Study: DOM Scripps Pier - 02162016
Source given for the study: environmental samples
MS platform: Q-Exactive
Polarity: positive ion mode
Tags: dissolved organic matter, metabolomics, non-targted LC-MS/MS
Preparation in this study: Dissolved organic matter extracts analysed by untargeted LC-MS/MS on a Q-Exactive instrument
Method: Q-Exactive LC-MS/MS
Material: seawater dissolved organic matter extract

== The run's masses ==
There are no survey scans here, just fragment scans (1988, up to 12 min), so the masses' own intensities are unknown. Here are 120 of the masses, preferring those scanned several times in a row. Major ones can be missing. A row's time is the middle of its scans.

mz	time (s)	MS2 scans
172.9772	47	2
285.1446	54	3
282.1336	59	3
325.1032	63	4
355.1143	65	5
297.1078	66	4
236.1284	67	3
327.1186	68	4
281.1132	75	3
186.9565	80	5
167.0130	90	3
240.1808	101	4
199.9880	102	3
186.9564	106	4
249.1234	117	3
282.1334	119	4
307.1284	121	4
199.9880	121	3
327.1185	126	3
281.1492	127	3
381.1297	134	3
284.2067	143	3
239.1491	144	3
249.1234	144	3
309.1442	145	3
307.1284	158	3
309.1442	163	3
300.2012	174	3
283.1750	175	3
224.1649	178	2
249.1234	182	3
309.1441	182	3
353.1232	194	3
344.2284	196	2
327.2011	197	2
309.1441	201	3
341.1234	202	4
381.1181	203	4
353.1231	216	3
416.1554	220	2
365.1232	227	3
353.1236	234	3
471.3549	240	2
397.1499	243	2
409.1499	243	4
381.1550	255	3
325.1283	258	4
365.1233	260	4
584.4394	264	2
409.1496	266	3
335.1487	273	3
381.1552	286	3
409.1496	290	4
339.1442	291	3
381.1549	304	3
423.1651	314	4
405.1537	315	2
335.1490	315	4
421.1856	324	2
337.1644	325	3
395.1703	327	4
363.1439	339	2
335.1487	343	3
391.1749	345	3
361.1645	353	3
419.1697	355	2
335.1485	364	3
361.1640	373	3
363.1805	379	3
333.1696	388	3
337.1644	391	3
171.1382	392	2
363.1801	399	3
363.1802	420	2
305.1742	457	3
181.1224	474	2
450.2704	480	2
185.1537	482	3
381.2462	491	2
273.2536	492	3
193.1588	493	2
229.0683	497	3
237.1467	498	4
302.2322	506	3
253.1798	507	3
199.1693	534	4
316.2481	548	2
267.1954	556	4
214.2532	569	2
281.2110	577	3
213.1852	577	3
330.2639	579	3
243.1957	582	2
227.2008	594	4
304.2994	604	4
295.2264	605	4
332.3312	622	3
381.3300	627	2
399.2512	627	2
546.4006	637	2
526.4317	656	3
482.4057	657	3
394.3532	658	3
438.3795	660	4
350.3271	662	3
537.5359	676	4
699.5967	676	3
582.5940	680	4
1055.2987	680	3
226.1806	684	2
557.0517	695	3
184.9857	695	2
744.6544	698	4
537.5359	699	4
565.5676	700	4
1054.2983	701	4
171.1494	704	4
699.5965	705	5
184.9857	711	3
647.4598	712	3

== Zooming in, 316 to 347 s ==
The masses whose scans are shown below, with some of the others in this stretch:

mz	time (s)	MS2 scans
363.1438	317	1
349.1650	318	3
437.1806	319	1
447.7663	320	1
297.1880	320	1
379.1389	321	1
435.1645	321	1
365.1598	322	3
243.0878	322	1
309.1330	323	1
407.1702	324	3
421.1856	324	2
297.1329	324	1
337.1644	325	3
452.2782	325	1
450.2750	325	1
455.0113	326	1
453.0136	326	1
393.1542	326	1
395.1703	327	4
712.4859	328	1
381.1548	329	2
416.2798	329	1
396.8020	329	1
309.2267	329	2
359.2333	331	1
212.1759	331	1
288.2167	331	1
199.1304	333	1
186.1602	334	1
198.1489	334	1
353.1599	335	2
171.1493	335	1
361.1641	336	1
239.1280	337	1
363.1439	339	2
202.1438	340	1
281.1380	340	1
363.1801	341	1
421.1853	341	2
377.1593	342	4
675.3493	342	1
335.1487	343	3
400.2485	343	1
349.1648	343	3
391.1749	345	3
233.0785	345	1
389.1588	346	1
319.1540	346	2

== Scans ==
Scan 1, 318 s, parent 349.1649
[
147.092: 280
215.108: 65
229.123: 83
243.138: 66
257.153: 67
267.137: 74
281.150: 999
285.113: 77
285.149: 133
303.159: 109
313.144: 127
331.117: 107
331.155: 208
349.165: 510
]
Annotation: Ion C19H25O6+, likely [M+H]+ of C19H24O6; structure open.

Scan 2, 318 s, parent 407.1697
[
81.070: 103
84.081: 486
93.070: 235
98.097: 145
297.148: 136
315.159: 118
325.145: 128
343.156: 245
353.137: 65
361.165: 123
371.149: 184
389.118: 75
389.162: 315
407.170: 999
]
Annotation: Losses from the precursor: 2 H2O to 371.149, CH2O2 to 361.165. Fragments with one fitting formula: 98.097 C6H12N+, 93.070 C7H9+, 84.081 C5H10N+, 81.070 C6H9+. Often a marker: 84.081 (lysine or pipecolate immonium); isomers are possible. Formula: undetermined. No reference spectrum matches.

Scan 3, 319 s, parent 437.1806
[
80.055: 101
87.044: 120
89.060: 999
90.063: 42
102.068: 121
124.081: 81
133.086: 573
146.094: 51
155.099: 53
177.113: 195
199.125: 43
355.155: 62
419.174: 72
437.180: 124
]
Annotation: Best ion formula, uncertain: C22H29O9+. Confidence 0.65.
Annotated peaks:
m/z 87.044 C4H7O2+
m/z 89.060 C4H9O2+
m/z 133.086 C6H13O3+
m/z 177.113 C8H17O4+
m/z 355.155 C21H23O5+
m/z 437.180 C22H29O9+ (precursor)

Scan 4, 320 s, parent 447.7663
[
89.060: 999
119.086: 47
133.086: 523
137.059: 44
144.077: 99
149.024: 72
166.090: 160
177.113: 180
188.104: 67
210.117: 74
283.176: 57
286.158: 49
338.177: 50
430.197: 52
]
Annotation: Fragments with one fitting formula: 144.077 C5H10N3O2+, 133.086 C6H13O3+, 89.060 C4H9O2+. Often a marker: 133.086 (polyethylene glycol unit), 89.060 (polyethylene glycol unit); isomers are possible. Formula: undetermined. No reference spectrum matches.

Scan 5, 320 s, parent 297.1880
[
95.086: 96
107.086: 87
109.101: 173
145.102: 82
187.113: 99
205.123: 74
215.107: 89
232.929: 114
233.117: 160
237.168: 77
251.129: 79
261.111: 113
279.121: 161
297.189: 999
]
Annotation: Losses from the precursor: C2H4O2 to 237.168. Fragments with one fitting formula: 109.101 C8H13+, 107.086 C8H11+, 95.086 C7H11+. Formula: undetermined. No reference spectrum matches.

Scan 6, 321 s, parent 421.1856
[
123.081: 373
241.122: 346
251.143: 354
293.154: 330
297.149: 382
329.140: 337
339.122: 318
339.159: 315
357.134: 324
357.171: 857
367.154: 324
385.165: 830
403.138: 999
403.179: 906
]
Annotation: Losses from the precursor: 2 H2O to 385.165, 3 H2O to 367.154, CH2O2 + H2O to 357.171, C6H12O6 to 241.122. Fragments with one fitting formula: 123.081 C8H11O+. Formula: undetermined. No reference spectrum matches.

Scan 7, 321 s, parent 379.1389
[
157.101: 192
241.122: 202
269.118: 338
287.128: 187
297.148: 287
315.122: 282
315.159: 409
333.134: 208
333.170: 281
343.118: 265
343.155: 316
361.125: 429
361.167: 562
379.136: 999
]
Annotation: Losses from the precursor: 2 H2O to 343.118, CH2O2 to 333.134, CH2O2 + H2O to 315.122. Fragments with one fitting formula: 157.101 C12H13+. Formula: undetermined. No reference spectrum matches.

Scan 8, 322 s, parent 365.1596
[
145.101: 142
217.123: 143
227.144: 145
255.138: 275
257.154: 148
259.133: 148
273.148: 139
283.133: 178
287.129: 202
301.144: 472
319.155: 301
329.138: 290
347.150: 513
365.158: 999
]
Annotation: Ion C19H25O7+, likely [M+H]+ of C19H24O7; structure open. Confidence 0.88.
Annotated peaks:
m/z 145.101 C11H13+
m/z 217.123 C14H17O2+
m/z 255.138 C17H19O2+
m/z 257.154 C17H21O2+
m/z 259.133 C16H19O3+
m/z 273.148 C17H21O3+
m/z 283.133 C18H19O3+
m/z 287.129 C17H19O4+
m/z 301.144 C18H21O4+
m/z 319.155 C18H23O5+
m/z 329.138 C19H21O5+
m/z 347.150 C19H23O6+
m/z 365.158 C19H25O7+ (precursor)

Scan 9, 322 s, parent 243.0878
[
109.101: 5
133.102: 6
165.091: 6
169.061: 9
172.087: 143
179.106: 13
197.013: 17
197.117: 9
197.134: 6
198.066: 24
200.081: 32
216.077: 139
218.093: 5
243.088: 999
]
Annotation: [M+H]+ of C12H10N4O2: lumichrome, Cc1cc2nc3[nH]c(=O)[nH]c(=O)c3nc2cc1C. Confidence 0.93. Likely class: Pteridines and derivatives.
Candidates for C12H10N4O2 [M+H]+, with the chance of each:
lumichrome, Cc1cc2nc3[nH]c(=O)[nH]c(=O)c3nc2cc1C (0.93)
none of these (0.07)
Annotated peaks:
m/z 172.087 C10H10N3+
m/z 198.066 C11H8N3O+
m/z 200.081 C11H10N3O+
m/z 216.077 C11H10N3O2+
m/z 243.088 C12H11N4O2+ (precursor)

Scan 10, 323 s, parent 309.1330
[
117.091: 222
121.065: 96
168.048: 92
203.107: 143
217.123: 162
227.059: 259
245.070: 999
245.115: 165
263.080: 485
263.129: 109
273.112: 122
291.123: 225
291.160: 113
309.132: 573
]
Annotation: Best ion formula, uncertain: C16H21O6+. This scan alone may not settle the call.

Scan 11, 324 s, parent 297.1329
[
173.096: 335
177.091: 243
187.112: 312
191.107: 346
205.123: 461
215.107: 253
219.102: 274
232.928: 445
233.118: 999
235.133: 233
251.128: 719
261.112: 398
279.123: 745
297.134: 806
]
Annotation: Ion C15H21O6+, likely [M+H]+ of C15H20O6; structure open. Confidence 0.97.
Annotated peaks:
m/z 173.096 C12H13O+
m/z 177.091 C11H13O2+
m/z 187.112 C13H15O+
m/z 191.107 C12H15O2+
m/z 205.123 C13H17O2+
m/z 215.107 C14H15O2+
m/z 219.102 C13H15O3+
m/z 233.118 C14H17O3+
m/z 235.133 C14H19O3+
m/z 251.128 C14H19O4+
m/z 261.112 C15H17O4+
m/z 279.123 C15H19O5+
m/z 297.134 C15H21O6+ (precursor)

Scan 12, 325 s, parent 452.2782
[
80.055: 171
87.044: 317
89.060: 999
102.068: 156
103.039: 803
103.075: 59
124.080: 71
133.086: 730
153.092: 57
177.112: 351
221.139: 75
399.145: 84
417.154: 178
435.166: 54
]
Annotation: Fragments with one fitting formula: 153.092 C9H13O2+, 133.086 C6H13O3+, 103.039 C4H7O3+, 89.060 C4H9O2+, 87.044 C4H7O2+. Often a marker: 133.086 (polyethylene glycol unit), 89.060 (polyethylene glycol unit); isomers are possible. Formula candidates: C21H43NO7P+, score 0.49. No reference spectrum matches.

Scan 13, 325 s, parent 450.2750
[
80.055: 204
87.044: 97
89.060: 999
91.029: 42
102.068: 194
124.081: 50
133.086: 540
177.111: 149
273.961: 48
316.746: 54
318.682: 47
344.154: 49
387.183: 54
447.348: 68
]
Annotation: Fragments with one fitting formula: 133.086 C6H13O3+, 89.060 C4H9O2+, 87.044 C4H7O2+. Often a marker: 133.086 (polyethylene glycol unit), 89.060 (polyethylene glycol unit); isomers are possible. Formula: undetermined. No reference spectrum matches.

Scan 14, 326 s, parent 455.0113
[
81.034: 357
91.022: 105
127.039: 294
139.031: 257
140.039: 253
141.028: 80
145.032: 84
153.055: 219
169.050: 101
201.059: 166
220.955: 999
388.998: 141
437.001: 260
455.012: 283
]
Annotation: Losses from the precursor: H2O to 437.001. Fragments with one fitting formula: 169.050 C8H9O4+, 153.055 C8H9O3+, 127.039 C6H7O3+, 81.034 C5H5O+. Formula: undetermined. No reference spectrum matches.

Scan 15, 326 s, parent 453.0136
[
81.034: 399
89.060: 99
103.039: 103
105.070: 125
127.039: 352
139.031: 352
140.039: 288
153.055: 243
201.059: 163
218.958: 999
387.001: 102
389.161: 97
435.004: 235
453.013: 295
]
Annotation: Losses from the precursor: H2O to 435.004. Fragments with one fitting formula: 153.055 C8H9O3+, 127.039 C6H7O3+, 105.070 C8H9+, 103.039 C4H7O3+, 89.060 C4H9O2+, 81.034 C5H5O+. Formula: undetermined. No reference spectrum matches.

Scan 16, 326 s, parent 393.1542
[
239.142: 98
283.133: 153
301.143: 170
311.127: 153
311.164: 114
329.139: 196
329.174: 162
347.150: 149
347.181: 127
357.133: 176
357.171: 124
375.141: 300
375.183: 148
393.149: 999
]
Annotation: Losses from the precursor: 2 H2O to 357.133, CH2O2 to 347.150, CH2O2 + H2O to 329.139. Formula: undetermined. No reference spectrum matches.

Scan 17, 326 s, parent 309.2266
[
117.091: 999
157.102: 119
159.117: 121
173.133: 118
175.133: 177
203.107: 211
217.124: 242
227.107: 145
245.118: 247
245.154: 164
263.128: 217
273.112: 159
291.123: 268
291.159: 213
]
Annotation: Ion C15H33O6+, likely [M+H]+ of C15H32O6; structure open.

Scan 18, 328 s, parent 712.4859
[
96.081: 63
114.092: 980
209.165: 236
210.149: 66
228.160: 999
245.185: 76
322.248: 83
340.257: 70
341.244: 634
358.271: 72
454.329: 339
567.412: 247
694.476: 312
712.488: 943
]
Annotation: [M+H]+ of C36H65N5O9, probably O=C(O)CCCCCNC(=O)CCCCCNC(=O)CCCCCNC(=O)CCCCCNC(=O)CCCCCNC(=O)CCCCC(=O)O. Confidence 0.71.
Candidates for C36H65N5O9 [M+H]+, with the chance of each:
O=C(O)CCCCCNC(=O)CCCCCNC(=O)CCCCCNC(=O)CCCCCNC(=O)CCCCCNC(=O)CCCCC(=O)O (0.71)
none of these (0.29)
Annotated peaks:
m/z 96.081 C6H10N+
m/z 114.092 C6H12NO+
m/z 209.165 C12H21N2O+
m/z 210.149 C12H20NO2+
m/z 228.160 C12H22NO3+
m/z 340.257 C13H34N5O5+
m/z 341.244 C18H33N2O4+
m/z 358.271 C18H36N3O4+
m/z 454.329 C24H44N3O5+
m/z 567.412 C30H55N4O6+
m/z 694.476 C36H64N5O8+
m/z 712.488 C36H66N5O9+ (precursor)

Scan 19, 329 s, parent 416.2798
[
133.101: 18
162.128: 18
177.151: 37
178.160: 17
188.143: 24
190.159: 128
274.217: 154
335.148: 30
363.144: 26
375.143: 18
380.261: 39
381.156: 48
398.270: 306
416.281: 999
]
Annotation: Ion C25H38NO4+, likely [M+H]+ of C25H37NO4; structure open. Confidence 0.78.
Candidates for C25H37NO4 [M+H]+, with the chance of each:
Phomacin C, CC1=CC2C=C(C)C(C)C3C(CC(C)C)NC(=O)C23C(=O)C=CC(O)CC(CO)C1 (0.09)
Cytochrysin B, CC1=CC2C=C(C)C(C)C3C(CC(C)C)NC(=O)C23OC(=O)C=CC(O)CC(C)C1 (0.04)
none of these (0.87)
Annotated peaks:
m/z 133.101 C10H13+
m/z 162.128 C11H16N+
m/z 177.151 C12H19N+•
m/z 178.160 C12H20N+
m/z 188.143 C13H18N+
m/z 190.159 C13H20N+
m/z 274.217 C18H28NO+
m/z 398.270 C25H36NO3+
m/z 416.281 C25H38NO4+ (precursor)

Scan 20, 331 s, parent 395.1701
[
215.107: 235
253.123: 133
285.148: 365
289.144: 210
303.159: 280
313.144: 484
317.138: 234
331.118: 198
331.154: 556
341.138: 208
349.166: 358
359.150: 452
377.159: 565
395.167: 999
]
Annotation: Losses from the precursor: 2 H2O to 359.150, 3 H2O to 341.138, CH2O2 + H2O to 331.154, C6H12O6 to 215.107. Formula: undetermined. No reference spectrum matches.

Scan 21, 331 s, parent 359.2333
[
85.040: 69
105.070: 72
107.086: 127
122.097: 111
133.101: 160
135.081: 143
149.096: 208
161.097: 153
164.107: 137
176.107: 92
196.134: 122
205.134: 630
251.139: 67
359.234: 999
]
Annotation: Composition C21H31N2O3+; not identified further. Confidence 0.93.
Annotated peaks:
m/z 85.040 C3H5N2O+
m/z 105.070 C8H9+
m/z 107.086 C8H11+
m/z 122.097 C8H12N+
m/z 133.101 C10H13+
m/z 135.081 C9H11O+
m/z 149.096 C10H13O+
m/z 161.097 C11H13O+
m/z 164.107 C10H14NO+
m/z 176.107 C11H14NO+
m/z 196.134 C11H18NO2+
m/z 205.134 C12H17N2O+
m/z 251.139 C13H19N2O3+
m/z 359.234 C21H31N2O3+ (precursor)

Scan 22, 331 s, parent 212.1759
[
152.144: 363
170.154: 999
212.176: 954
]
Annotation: Ion C11H22N3O+, likely [M+H]+ of C11H21N3O; structure open. Confidence 0.82.
Annotated peaks:
m/z 152.144 C10H18N+
m/z 170.154 C10H20NO+
m/z 212.176 C11H22N3O+ (precursor)

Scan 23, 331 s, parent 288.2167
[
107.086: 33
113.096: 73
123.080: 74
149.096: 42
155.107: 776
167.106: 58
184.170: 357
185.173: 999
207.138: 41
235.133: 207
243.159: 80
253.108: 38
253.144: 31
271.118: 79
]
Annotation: Best ion formula, uncertain: C15H30NO4+.

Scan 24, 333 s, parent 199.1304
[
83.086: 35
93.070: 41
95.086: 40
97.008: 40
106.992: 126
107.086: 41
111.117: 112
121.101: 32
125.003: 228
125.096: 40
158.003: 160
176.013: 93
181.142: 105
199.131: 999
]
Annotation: Best ion formula, uncertain: C9H20NaO3+. This ion alone may not settle the call.

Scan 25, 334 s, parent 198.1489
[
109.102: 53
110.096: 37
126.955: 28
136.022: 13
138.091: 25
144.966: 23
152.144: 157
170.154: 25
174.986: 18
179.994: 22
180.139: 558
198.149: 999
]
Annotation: Composition C11H20NO2+; not identified further. Confidence 1.00.
Annotated peaks:
m/z 109.102 C8H13+
m/z 110.096 C7H12N+
m/z 138.091 C8H12NO+
m/z 152.144 C10H18N+
m/z 170.154 C10H20NO+
m/z 180.139 C11H18NO+
m/z 198.149 C11H20NO2+ (precursor)

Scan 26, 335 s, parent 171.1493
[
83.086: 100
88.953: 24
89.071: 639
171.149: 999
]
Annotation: Ion C9H19N2O+, likely [M+H]+ of C9H18N2O; structure open. Confidence 0.94.
Candidates for C9H18N2O [M+H]+, with the chance of each:
2-amino-N-cyclohexylpropanamide, CC(N)C(=O)NC1CCCCC1 (0.08)
2-(methylamino)-N-(1-methylcyclopentyl)acetamide, CNCC(=O)NC1(C)CCCC1 (0.04)
1-Cyclohexyl-3-ethylurea, CCNC(=O)NC1CCCCC1 (0.04)
none of these (0.84)
Annotated peaks:
m/z 83.086 C6H11+
m/z 89.071 C3H9N2O+
m/z 171.149 C9H19N2O+ (precursor)

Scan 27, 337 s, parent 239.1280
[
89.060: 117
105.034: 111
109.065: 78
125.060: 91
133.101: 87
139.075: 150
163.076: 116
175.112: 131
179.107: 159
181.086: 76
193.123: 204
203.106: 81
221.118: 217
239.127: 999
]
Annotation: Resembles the [M+H-H2O]+ spectrum of artemisinin (CC1CCC2C(C)C(=O)OC3OC4(C)CCC1C32OO4, m/z 265.1434); the precursor differs by -C2H2. (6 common, 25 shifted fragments) That gives C13H19O4+. The formula is firmer than the structure.
Annotated peaks:
m/z 109.065 C7H9O+
m/z 125.060 C7H9O2+
m/z 133.101 C10H13+
m/z 139.075 C8H11O2+
m/z 163.076 C10H11O2+
m/z 175.112 C12H15O+
m/z 179.107 C11H15O2+
m/z 181.086 C10H13O3+
m/z 193.123 C12H17O2+
m/z 203.106 C13H15O2+
m/z 221.118 C13H17O3+
m/z 239.127 C13H19O4+ (precursor)

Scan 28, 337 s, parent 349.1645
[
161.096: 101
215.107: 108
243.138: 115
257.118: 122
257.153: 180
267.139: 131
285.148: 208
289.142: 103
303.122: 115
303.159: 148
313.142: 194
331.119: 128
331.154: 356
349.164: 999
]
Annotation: Ion C19H25O6+, likely [M+H]+ of C19H24O6; structure open. Confidence 0.89.
Annotated peaks:
m/z 161.096 C11H13O+
m/z 215.107 C14H15O2+
m/z 243.138 C16H19O2+
m/z 257.118 C16H17O3+
m/z 267.139 C18H19O2+
m/z 285.148 C18H21O3+
m/z 303.122 C17H19O5+
m/z 303.159 C18H23O4+
m/z 331.154 C19H23O5+
m/z 349.164 C19H25O6+ (precursor)

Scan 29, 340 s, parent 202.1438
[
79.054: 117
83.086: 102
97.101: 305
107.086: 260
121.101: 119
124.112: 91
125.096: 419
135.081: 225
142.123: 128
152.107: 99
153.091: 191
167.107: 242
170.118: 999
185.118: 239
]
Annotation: Ion C10H20NO3+, likely [M+H]+ of C10H19NO3; structure open. Confidence 0.97. Likely class: Fatty Acyls.
Candidates for C10H19NO3 [M+H]+, with the chance of each:
methyl 9-amino-9-oxononanoate, COC(=O)CCCCCCCC(N)=O (0.42)
10-amino-10-oxodecanoic acid, NC(=O)CCCCCCCCC(=O)O (0.03)
8-amino-3,6-dimethyl-8-oxooctanoic acid, CC(CCC(C)CC(=O)O)CC(N)=O (0.03)
none of these (0.52)
Annotated peaks:
m/z 79.054 C6H7+
m/z 83.086 C6H11+
m/z 97.101 C7H13+
m/z 107.086 C8H11+
m/z 121.101 C9H13+
m/z 124.112 C8H14N+
m/z 125.096 C8H13O+
m/z 135.081 C9H11O+
m/z 142.123 C8H16NO+
m/z 152.107 C9H14NO+
m/z 153.091 C9H13O2+
m/z 167.107 C10H15O2+
m/z 170.118 C9H16NO2+
m/z 185.118 C10H17O3+

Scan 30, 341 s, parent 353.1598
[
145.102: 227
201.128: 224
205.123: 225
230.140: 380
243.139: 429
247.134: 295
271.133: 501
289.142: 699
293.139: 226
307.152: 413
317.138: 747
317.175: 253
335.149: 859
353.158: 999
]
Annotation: Losses from the precursor: H2O to 335.149, 2 H2O to 317.138, C2H4O2 to 293.139. Fragments with one fitting formula: 145.102 C11H13+. Formula: undetermined. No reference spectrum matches.

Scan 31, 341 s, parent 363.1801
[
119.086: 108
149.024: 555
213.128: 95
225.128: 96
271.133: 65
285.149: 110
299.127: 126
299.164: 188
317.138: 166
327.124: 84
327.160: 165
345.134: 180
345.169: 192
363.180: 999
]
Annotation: Ion C20H27O6+, likely [M+H]+ of C20H26O6; structure open. Confidence 0.83.
Annotated peaks:
m/z 119.086 C9H11+
m/z 149.024 C8H5O3+
m/z 213.128 C15H17O+
m/z 225.128 C16H17O+
m/z 271.133 C17H19O3+
m/z 285.149 C18H21O3+
m/z 299.164 C19H23O3+
m/z 317.138 C18H21O5+
m/z 327.160 C20H23O4+
m/z 345.169 C20H25O5+
m/z 363.180 C20H27O6+ (precursor)

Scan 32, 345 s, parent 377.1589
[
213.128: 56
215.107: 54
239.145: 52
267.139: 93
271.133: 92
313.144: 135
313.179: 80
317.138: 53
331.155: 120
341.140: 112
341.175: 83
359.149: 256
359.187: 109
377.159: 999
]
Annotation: Composition C20H25O7+; not identified further. Confidence 1.00.
Annotated peaks:
m/z 213.128 C15H17O+
m/z 215.107 C14H15O2+
m/z 267.139 C18H19O2+
m/z 271.133 C17H19O3+
m/z 313.144 C19H21O4+
m/z 317.138 C18H21O5+
m/z 331.155 C19H23O5+
m/z 341.140 C20H21O5+
m/z 359.149 C20H23O6+
m/z 377.159 C20H25O7+ (precursor)

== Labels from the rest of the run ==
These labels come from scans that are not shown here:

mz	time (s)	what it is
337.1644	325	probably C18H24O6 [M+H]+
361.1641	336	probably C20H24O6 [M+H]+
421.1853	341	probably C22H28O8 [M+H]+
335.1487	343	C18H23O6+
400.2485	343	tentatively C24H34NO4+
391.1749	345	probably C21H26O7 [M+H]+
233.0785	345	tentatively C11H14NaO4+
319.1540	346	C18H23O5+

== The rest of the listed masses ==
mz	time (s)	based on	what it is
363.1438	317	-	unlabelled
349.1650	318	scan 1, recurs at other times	probably C19H24O6 [M+H]+ (perhaps background, or a peak's tail)
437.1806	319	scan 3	tentatively C22H29O9+
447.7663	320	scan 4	unlabelled
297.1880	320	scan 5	unlabelled
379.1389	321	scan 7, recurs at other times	unlabelled (perhaps background, or a peak's tail)
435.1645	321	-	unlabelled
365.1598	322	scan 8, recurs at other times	probably C19H24O7 [M+H]+ (perhaps background, or a peak's tail)
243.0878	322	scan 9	lumichrome, C12H10N4O2 [M+H]+
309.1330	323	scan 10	tentatively C16H21O6+
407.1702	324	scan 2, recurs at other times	unlabelled (perhaps background, or a peak's tail)
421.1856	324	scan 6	unlabelled
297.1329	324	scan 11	probably C15H20O6 [M+H]+
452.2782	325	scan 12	unlabelled
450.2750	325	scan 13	unlabelled
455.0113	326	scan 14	unlabelled
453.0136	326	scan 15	unlabelled
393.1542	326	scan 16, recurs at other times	unlabelled (perhaps background, or a peak's tail)
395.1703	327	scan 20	unlabelled
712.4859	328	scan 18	likely O=C(O)CCCCCNC(=O)CCCCCNC(=O)CCCCCNC(=O)CCCCCNC(=O)CCCCCNC(=O)CCCCC(=O)O, C36H65N5O9 [M+H]+, usually a lab contaminant
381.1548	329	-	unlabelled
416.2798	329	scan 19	probably C25H37NO4 [M+H]+
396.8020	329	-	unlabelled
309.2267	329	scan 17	probably C15H32O6 [M+H]+
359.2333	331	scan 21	C21H31N2O3+
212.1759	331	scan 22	probably C11H21N3O [M+H]+
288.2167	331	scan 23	tentatively C15H30NO4+
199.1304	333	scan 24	tentatively C9H20NaO3+
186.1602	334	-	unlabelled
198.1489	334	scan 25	C11H20NO2+
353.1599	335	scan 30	unlabelled
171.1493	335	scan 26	probably C9H18N2O [M+H]+
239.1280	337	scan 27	C13H19O4+
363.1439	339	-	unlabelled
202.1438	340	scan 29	probably C10H19NO3 [M+H]+
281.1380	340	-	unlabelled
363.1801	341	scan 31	probably C20H26O6 [M+H]+
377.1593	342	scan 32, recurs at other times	C20H25O7+ (perhaps background, or a peak's tail)
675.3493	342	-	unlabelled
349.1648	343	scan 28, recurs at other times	probably C19H24O6 [M+H]+ (perhaps background, or a peak's tail)
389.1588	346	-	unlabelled